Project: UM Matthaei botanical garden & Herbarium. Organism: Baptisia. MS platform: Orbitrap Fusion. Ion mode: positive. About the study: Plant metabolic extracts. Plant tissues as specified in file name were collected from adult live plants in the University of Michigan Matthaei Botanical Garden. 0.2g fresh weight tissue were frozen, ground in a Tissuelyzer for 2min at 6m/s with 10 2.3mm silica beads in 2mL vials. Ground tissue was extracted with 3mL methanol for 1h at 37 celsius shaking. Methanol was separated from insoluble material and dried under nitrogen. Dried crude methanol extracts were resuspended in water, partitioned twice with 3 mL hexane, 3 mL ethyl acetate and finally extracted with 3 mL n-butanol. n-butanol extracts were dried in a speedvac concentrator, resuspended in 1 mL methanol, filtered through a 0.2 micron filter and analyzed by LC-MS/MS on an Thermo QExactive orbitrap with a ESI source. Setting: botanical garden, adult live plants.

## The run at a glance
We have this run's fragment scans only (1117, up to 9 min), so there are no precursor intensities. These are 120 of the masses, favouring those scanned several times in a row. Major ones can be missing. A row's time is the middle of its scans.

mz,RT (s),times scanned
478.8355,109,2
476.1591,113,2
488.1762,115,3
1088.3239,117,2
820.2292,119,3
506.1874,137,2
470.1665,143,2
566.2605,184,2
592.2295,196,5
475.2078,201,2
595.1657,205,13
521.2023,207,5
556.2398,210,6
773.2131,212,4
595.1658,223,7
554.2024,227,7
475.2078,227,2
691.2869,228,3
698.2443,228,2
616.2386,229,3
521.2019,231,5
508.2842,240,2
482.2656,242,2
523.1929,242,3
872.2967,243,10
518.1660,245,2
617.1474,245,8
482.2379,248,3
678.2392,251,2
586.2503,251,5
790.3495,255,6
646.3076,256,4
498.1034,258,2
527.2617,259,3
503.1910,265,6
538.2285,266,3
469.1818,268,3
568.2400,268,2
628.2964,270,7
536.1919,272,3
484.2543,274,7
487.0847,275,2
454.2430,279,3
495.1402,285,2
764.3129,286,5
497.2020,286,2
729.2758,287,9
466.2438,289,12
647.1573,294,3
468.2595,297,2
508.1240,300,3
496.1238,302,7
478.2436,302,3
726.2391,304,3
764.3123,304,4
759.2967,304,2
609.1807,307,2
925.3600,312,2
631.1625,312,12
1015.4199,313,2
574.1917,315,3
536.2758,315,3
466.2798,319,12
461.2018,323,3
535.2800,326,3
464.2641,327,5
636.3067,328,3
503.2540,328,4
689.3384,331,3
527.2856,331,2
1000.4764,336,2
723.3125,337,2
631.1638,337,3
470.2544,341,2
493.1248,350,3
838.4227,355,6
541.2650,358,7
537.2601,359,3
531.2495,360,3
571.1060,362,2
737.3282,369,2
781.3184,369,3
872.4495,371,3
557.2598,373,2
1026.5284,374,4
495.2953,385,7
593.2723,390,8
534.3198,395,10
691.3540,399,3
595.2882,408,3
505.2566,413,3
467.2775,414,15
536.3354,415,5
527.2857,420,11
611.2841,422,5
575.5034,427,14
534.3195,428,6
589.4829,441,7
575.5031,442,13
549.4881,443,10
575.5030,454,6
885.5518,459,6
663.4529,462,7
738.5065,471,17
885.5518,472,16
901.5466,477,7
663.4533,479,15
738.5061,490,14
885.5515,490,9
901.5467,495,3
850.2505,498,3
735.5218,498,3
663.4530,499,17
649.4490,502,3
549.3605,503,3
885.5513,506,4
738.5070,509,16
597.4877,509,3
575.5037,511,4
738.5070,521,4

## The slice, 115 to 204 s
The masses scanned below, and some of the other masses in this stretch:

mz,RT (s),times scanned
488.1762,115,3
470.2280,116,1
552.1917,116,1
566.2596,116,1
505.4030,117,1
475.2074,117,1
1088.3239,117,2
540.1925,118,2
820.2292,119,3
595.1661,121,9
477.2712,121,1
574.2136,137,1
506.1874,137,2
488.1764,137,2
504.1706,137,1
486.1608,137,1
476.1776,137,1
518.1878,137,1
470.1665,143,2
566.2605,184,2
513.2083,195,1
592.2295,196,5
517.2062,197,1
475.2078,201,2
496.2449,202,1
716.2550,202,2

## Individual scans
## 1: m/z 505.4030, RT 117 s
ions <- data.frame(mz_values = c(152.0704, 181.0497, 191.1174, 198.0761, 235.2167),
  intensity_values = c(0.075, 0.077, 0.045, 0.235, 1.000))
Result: Fragments with one fitting formula: 152.0704 C8H10NO2+. Tentative formulas, best first: C27H57N2O4S+ 0.18.

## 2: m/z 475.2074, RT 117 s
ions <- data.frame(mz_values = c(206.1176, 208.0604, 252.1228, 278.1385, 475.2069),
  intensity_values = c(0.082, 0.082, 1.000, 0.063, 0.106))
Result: Likely formula C24H30N2O8 ([M+H]+, ion C24H31N2O8+). Confidence 0.88.
Peak assignments:
206.1176 C12H16NO2+
208.0604 C10H10NO4+
252.1228 C13H18NO4+
278.1385 C15H20NO4+ (loss of C9H11NO4)
475.2069 precursor

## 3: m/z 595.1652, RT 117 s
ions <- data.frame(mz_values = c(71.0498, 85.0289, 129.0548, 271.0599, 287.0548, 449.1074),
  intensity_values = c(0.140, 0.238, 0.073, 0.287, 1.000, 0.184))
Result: Composition C27H31O15+; not identified further. Confidence 1.00. Likely class: Flavonoids.
Peak assignments:
71.0498 C4H7O+
85.0289 C4H5O2+
129.0548 C6H9O3+
271.0599 C15H11O5+
287.0548 C15H11O6+
449.1074 C21H21O11+ (loss of C6H10O4)

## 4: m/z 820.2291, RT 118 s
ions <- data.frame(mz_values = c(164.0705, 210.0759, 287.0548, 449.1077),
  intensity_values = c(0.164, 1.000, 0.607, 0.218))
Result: Tentative composition C37H42NO20+. Confidence 0.54.
Peak assignments:
164.0705 C9H10NO2+
210.0759 C10H12NO4+
287.0548 C15H11O6+
449.1077 C21H21O11+

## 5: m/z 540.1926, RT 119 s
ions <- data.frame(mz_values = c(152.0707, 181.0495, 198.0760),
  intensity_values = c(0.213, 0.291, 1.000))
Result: Tentative composition C21H34NO15+. A better scan would help confirm this. Confidence 0.62.
Peak assignments:
152.0707 C8H10NO2+
181.0495 C9H9O4+
198.0760 C9H12NO4+

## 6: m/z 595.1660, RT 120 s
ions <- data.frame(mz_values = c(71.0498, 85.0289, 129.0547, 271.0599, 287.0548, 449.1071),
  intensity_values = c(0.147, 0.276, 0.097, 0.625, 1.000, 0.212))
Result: Composition C27H31O15+; not identified further. Confidence 1.00. Likely class: Flavonoids.
Peak assignments:
71.0498 C4H7O+
85.0289 C4H5O2+
129.0547 C6H9O3+
271.0599 C15H11O5+
287.0548 C15H11O6+
449.1071 C21H21O11+ (loss of C6H10O4)

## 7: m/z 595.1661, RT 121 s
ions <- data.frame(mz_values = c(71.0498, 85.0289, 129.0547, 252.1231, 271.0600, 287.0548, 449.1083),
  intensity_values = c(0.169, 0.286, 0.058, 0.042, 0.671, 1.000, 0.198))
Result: Composition C27H31O15+; not identified further. Confidence 1.00. Likely class: Flavonoids.
Peak assignments:
71.0498 C4H7O+
85.0289 C4H5O2+
129.0547 C6H9O3+
271.0600 C15H11O5+
287.0548 C15H11O6+
449.1083 C21H21O11+ (loss of C6H10O4)

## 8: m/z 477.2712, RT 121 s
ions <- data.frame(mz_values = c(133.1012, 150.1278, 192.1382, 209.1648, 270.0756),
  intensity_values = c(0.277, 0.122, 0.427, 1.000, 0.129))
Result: Fragments with one fitting formula: 150.1278 C10H16N+, 133.1012 C10H13+. Tentative formulas, best first: C24H37N4O6+ 0.09.

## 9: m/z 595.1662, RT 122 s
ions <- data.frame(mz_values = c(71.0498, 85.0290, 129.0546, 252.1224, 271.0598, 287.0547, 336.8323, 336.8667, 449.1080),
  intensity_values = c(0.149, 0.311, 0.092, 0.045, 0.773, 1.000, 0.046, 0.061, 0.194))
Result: Composition C27H31O15+; not identified further. Confidence 1.00. Likely class: Flavonoids.
Peak assignments:
71.0498 C4H7O+
85.0290 C4H5O2+
129.0546 C6H9O3+
271.0598 C15H11O5+
287.0547 C15H11O6+
449.1080 C21H21O11+ (loss of C6H10O4)

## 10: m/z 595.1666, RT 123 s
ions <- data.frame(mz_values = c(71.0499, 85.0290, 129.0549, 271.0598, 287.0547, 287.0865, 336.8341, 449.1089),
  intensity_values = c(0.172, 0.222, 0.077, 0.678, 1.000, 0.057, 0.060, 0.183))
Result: Composition C27H31O15+; not identified further. Confidence 1.00. Likely class: Flavonoids.
Peak assignments:
71.0499 C4H7O+
85.0290 C4H5O2+
129.0549 C6H9O3+
271.0598 C15H11O5+
287.0547 C15H11O6+
449.1089 C21H21O11+ (loss of C6H10O4)

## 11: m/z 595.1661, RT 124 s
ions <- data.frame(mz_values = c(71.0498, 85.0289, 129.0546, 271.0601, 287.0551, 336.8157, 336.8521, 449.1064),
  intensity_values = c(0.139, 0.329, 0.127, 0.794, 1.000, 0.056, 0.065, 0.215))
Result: Composition C27H31O15+; not identified further. Confidence 1.00. Likely class: Flavonoids.
Peak assignments:
71.0498 C4H7O+
85.0289 C4H5O2+
129.0546 C6H9O3+
271.0601 C15H11O5+
287.0551 C15H11O6+
449.1064 C21H21O11+ (loss of C6H10O4)

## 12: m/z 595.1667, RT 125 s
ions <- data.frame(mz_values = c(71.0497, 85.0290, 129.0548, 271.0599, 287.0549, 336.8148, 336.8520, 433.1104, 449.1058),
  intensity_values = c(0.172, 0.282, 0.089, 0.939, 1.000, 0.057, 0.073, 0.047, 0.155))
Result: Composition C27H31O15+; not identified further. Confidence 1.00. Likely class: Flavonoids.
Peak assignments:
71.0497 C4H7O+
85.0290 C4H5O2+
129.0548 C6H9O3+
271.0599 C15H11O5+
287.0549 C15H11O6+

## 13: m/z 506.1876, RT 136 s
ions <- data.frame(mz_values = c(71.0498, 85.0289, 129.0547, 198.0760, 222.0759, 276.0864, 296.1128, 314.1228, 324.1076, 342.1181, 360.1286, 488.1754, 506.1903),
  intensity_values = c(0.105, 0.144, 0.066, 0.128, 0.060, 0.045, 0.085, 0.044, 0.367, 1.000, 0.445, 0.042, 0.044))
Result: Composition C21H32NO13+; not identified further. Confidence 0.93. Likely class: Carboxylic acids and derivatives. A better scan would help confirm this.
Peak assignments:
71.0498 C4H7O+
85.0289 C4H5O2+
129.0547 C6H9O3+
198.0760 C9H12NO4+
222.0759 C11H12NO4+
276.0864 C14H14NO5+
296.1128 C14H18NO6+
314.1228 C14H20NO7+ (loss of C7H12O6)
324.1076 C15H18NO7+ (loss of C6H14O6)
342.1181 C15H20NO8+ (loss of C6H12O5)
360.1286 C15H22NO9+ (loss of C6H10O4)
488.1754 C21H30NO12+ (loss of H2O)
506.1903 precursor

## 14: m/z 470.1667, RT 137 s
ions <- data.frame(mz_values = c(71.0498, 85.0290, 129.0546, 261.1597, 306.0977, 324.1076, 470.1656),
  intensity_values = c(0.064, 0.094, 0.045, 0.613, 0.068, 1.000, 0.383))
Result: Likely formula C21H27NO11 ([M+H]+, ion C21H28NO11+). Confidence 0.83.
Peak assignments:
71.0498 C4H7O+
85.0290 C4H5O2+
129.0546 C6H9O3+
306.0977 C15H16NO6+ (loss of C6H12O5)
324.1076 C15H18NO7+ (loss of C6H10O4)
470.1656 precursor

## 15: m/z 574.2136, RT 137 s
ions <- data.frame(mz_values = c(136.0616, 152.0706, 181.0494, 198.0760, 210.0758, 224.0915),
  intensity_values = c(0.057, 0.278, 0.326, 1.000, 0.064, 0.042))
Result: Tentative composition C25H36NO14+. Confidence 0.55.
Peak assignments:
152.0706 C8H10NO2+
181.0494 C9H9O4+
198.0760 C9H12NO4+
210.0758 C10H12NO4+
224.0915 C11H14NO4+

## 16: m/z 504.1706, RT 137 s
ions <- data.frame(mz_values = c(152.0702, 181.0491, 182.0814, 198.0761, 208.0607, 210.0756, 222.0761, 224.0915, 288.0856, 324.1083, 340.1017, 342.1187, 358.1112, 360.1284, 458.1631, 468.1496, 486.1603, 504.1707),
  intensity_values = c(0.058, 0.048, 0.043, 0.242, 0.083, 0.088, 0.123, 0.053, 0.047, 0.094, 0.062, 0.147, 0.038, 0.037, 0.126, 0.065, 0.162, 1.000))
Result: Tentative composition C21H30NO13+. Confidence 0.90.
Peak assignments:
152.0702 C8H10NO2+
181.0491 C9H9O4+
182.0814 C9H12NO3+
198.0761 C9H12NO4+
208.0607 C10H10NO4+
210.0756 C10H12NO4+
222.0761 C11H12NO4+
224.0915 C11H14NO4+
324.1083 C15H18NO7+ (loss of C6H12O6)
340.1017 C15H18NO8+ (loss of C6H12O5)
342.1187 C15H20NO8+ (loss of C6H10O5)
360.1284 C15H22NO9+ (loss of C6H8O4)
468.1496 C21H26NO11+ (loss of 2 H2O)
486.1603 C21H28NO12+ (loss of H2O)
504.1707 precursor

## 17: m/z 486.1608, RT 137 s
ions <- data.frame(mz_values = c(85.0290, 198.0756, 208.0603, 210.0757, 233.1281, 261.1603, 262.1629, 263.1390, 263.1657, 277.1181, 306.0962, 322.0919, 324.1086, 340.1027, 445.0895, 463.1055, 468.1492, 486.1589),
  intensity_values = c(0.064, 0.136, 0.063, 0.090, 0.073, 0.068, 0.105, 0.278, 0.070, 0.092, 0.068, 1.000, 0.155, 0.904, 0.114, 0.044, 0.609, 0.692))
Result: Tentative composition C21H28NO12+. Confidence 0.83.
Peak assignments:
85.0290 C4H5O2+
198.0756 C9H12NO4+
208.0603 C10H10NO4+
210.0757 C10H12NO4+
306.0962 C15H16NO6+ (loss of C6H12O6)
322.0919 C15H16NO7+ (loss of C6H12O5)
324.1086 C15H18NO7+ (loss of C6H10O5)
340.1027 C15H18NO8+ (loss of C6H10O4)
468.1492 C21H26NO11+ (loss of H2O)
486.1589 precursor

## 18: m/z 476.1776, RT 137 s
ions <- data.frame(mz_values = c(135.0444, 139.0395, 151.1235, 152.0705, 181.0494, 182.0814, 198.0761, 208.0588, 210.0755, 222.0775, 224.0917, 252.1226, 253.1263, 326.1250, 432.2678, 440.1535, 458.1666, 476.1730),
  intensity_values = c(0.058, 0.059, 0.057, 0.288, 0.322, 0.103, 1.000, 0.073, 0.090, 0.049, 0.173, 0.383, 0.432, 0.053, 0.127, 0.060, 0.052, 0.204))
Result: Fragments with one fitting formula: 152.0705 C8H10NO2+, 151.1235 C9H15N2+, 139.0395 C7H7O3+. Tentative formulas, best first: C21H26N5O8+ 0.41.

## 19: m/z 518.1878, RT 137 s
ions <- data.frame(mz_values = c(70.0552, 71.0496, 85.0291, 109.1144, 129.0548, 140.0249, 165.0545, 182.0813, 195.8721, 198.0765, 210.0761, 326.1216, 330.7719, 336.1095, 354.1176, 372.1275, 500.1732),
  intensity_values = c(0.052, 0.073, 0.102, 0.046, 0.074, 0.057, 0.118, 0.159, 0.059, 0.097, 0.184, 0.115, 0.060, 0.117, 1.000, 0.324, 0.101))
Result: Fragments with one fitting formula: 129.0548 C6H9O3+, 71.0496 C4H7O+.

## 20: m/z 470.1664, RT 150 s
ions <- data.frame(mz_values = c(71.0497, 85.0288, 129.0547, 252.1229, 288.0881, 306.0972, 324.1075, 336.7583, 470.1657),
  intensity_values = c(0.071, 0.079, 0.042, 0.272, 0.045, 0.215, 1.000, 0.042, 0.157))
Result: Composition C21H28NO11+; not identified further. Confidence 0.95.
Peak assignments:
71.0497 C4H7O+
85.0288 C4H5O2+
129.0547 C6H9O3+
252.1229 C13H18NO4+
306.0972 C15H16NO6+ (loss of C6H12O5)
324.1075 C15H18NO7+ (loss of C6H10O4)
470.1657 precursor

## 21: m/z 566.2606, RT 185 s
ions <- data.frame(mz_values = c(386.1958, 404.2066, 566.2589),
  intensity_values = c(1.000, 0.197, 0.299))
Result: Tentative composition C28H40NO11+. Confidence 0.81.
Peak assignments:
386.1958 C22H28NO5+ (loss of C6H12O6)
404.2066 C22H30NO6+ (loss of C6H10O5)
566.2589 precursor

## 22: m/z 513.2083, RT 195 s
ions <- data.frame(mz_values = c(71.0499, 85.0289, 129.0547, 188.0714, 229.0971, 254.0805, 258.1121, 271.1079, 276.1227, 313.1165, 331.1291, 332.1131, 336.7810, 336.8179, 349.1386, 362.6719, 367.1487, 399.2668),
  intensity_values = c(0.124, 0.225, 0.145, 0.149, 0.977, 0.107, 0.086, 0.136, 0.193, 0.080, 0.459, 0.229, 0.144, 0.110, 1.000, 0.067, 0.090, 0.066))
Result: Tentative composition C23H33N2O11+. Confidence 0.74.
Peak assignments:
71.0499 C4H7O+
85.0289 C4H5O2+
129.0547 C6H9O3+
188.0714 C11H10NO2+
229.0971 C13H13N2O2+
254.0805 C15H12NO3+
258.1121 C15H16NO3+
271.1079 C15H15N2O3+
276.1227 C15H18NO4+
331.1291 C17H19N2O5+ (loss of C6H14O6)
332.1131 C17H18NO6+ (loss of C6H15NO5)
349.1386 C17H21N2O6+ (loss of C6H12O5)

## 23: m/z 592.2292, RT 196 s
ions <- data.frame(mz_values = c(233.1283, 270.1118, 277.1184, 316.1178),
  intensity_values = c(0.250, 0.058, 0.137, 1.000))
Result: Tentative formulas, best first: C31H34N3O9+ 0.19.

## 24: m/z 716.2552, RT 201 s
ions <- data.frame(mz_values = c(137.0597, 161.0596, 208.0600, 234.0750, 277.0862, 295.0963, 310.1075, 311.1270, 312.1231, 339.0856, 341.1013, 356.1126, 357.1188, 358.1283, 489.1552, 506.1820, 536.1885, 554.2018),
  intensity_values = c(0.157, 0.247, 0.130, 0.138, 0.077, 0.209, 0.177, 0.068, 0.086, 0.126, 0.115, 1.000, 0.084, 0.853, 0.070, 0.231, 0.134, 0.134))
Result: Tentative composition C35H42NO15+. Confidence 0.86.
Peak assignments:
137.0597 C8H9O2+
161.0596 C10H9O2+
208.0600 C10H10NO4+
277.0862 C18H13O3+
295.0963 C18H15O4+
310.1075 C18H16NO4+
311.1270 C19H19O4+
312.1231 C18H18NO4+
339.0856 C19H15O6+
341.1013 C19H17O6+
356.1126 C19H18NO6+
358.1283 C19H20NO6+
489.1552 C28H25O8+
506.1820 C28H28NO8+
536.1885 C26H32O12+•
554.2018 C29H32NO10+ (loss of C6H10O5)

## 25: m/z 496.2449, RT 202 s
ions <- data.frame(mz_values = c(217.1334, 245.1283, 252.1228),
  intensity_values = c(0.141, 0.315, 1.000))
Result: Tentative formulas, best first: C23H40NNaO7P+ 0.34.

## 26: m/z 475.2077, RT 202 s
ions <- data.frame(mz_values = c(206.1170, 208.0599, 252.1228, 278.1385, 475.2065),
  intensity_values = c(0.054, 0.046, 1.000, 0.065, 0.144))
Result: Likely formula C24H30N2O8 ([M+H]+, ion C24H31N2O8+). Confidence 0.88.
Peak assignments:
206.1170 C12H16NO2+
208.0599 C10H10NO4+
252.1228 C13H18NO4+
278.1385 C15H20NO4+ (loss of C9H11NO4)
475.2065 precursor

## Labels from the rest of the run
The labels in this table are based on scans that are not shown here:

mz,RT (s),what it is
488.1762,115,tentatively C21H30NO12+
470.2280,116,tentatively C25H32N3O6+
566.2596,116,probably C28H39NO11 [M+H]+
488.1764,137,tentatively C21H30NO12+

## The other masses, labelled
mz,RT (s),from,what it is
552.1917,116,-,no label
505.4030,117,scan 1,no label
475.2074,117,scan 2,probably C24H30N2O8 [M+H]+
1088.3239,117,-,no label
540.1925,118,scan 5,tentatively C21H34NO15+
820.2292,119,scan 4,tentatively C37H42NO20+
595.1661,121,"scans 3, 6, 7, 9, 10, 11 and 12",C27H31O15+
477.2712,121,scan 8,no label
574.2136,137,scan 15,tentatively C25H36NO14+
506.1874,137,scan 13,probably C21H32NO13+
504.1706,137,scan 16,tentatively C21H30NO13+
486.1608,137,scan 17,tentatively C21H28NO12+
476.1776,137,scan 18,no label
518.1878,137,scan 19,no label
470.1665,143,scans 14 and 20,probably C21H27NO11 [M+H]+
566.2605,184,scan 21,tentatively C28H40NO11+
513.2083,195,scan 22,tentatively C23H33N2O11+
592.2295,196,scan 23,no label
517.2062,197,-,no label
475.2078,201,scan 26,probably C24H30N2O8 [M+H]+
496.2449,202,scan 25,no label
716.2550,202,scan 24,tentatively C35H42NO15+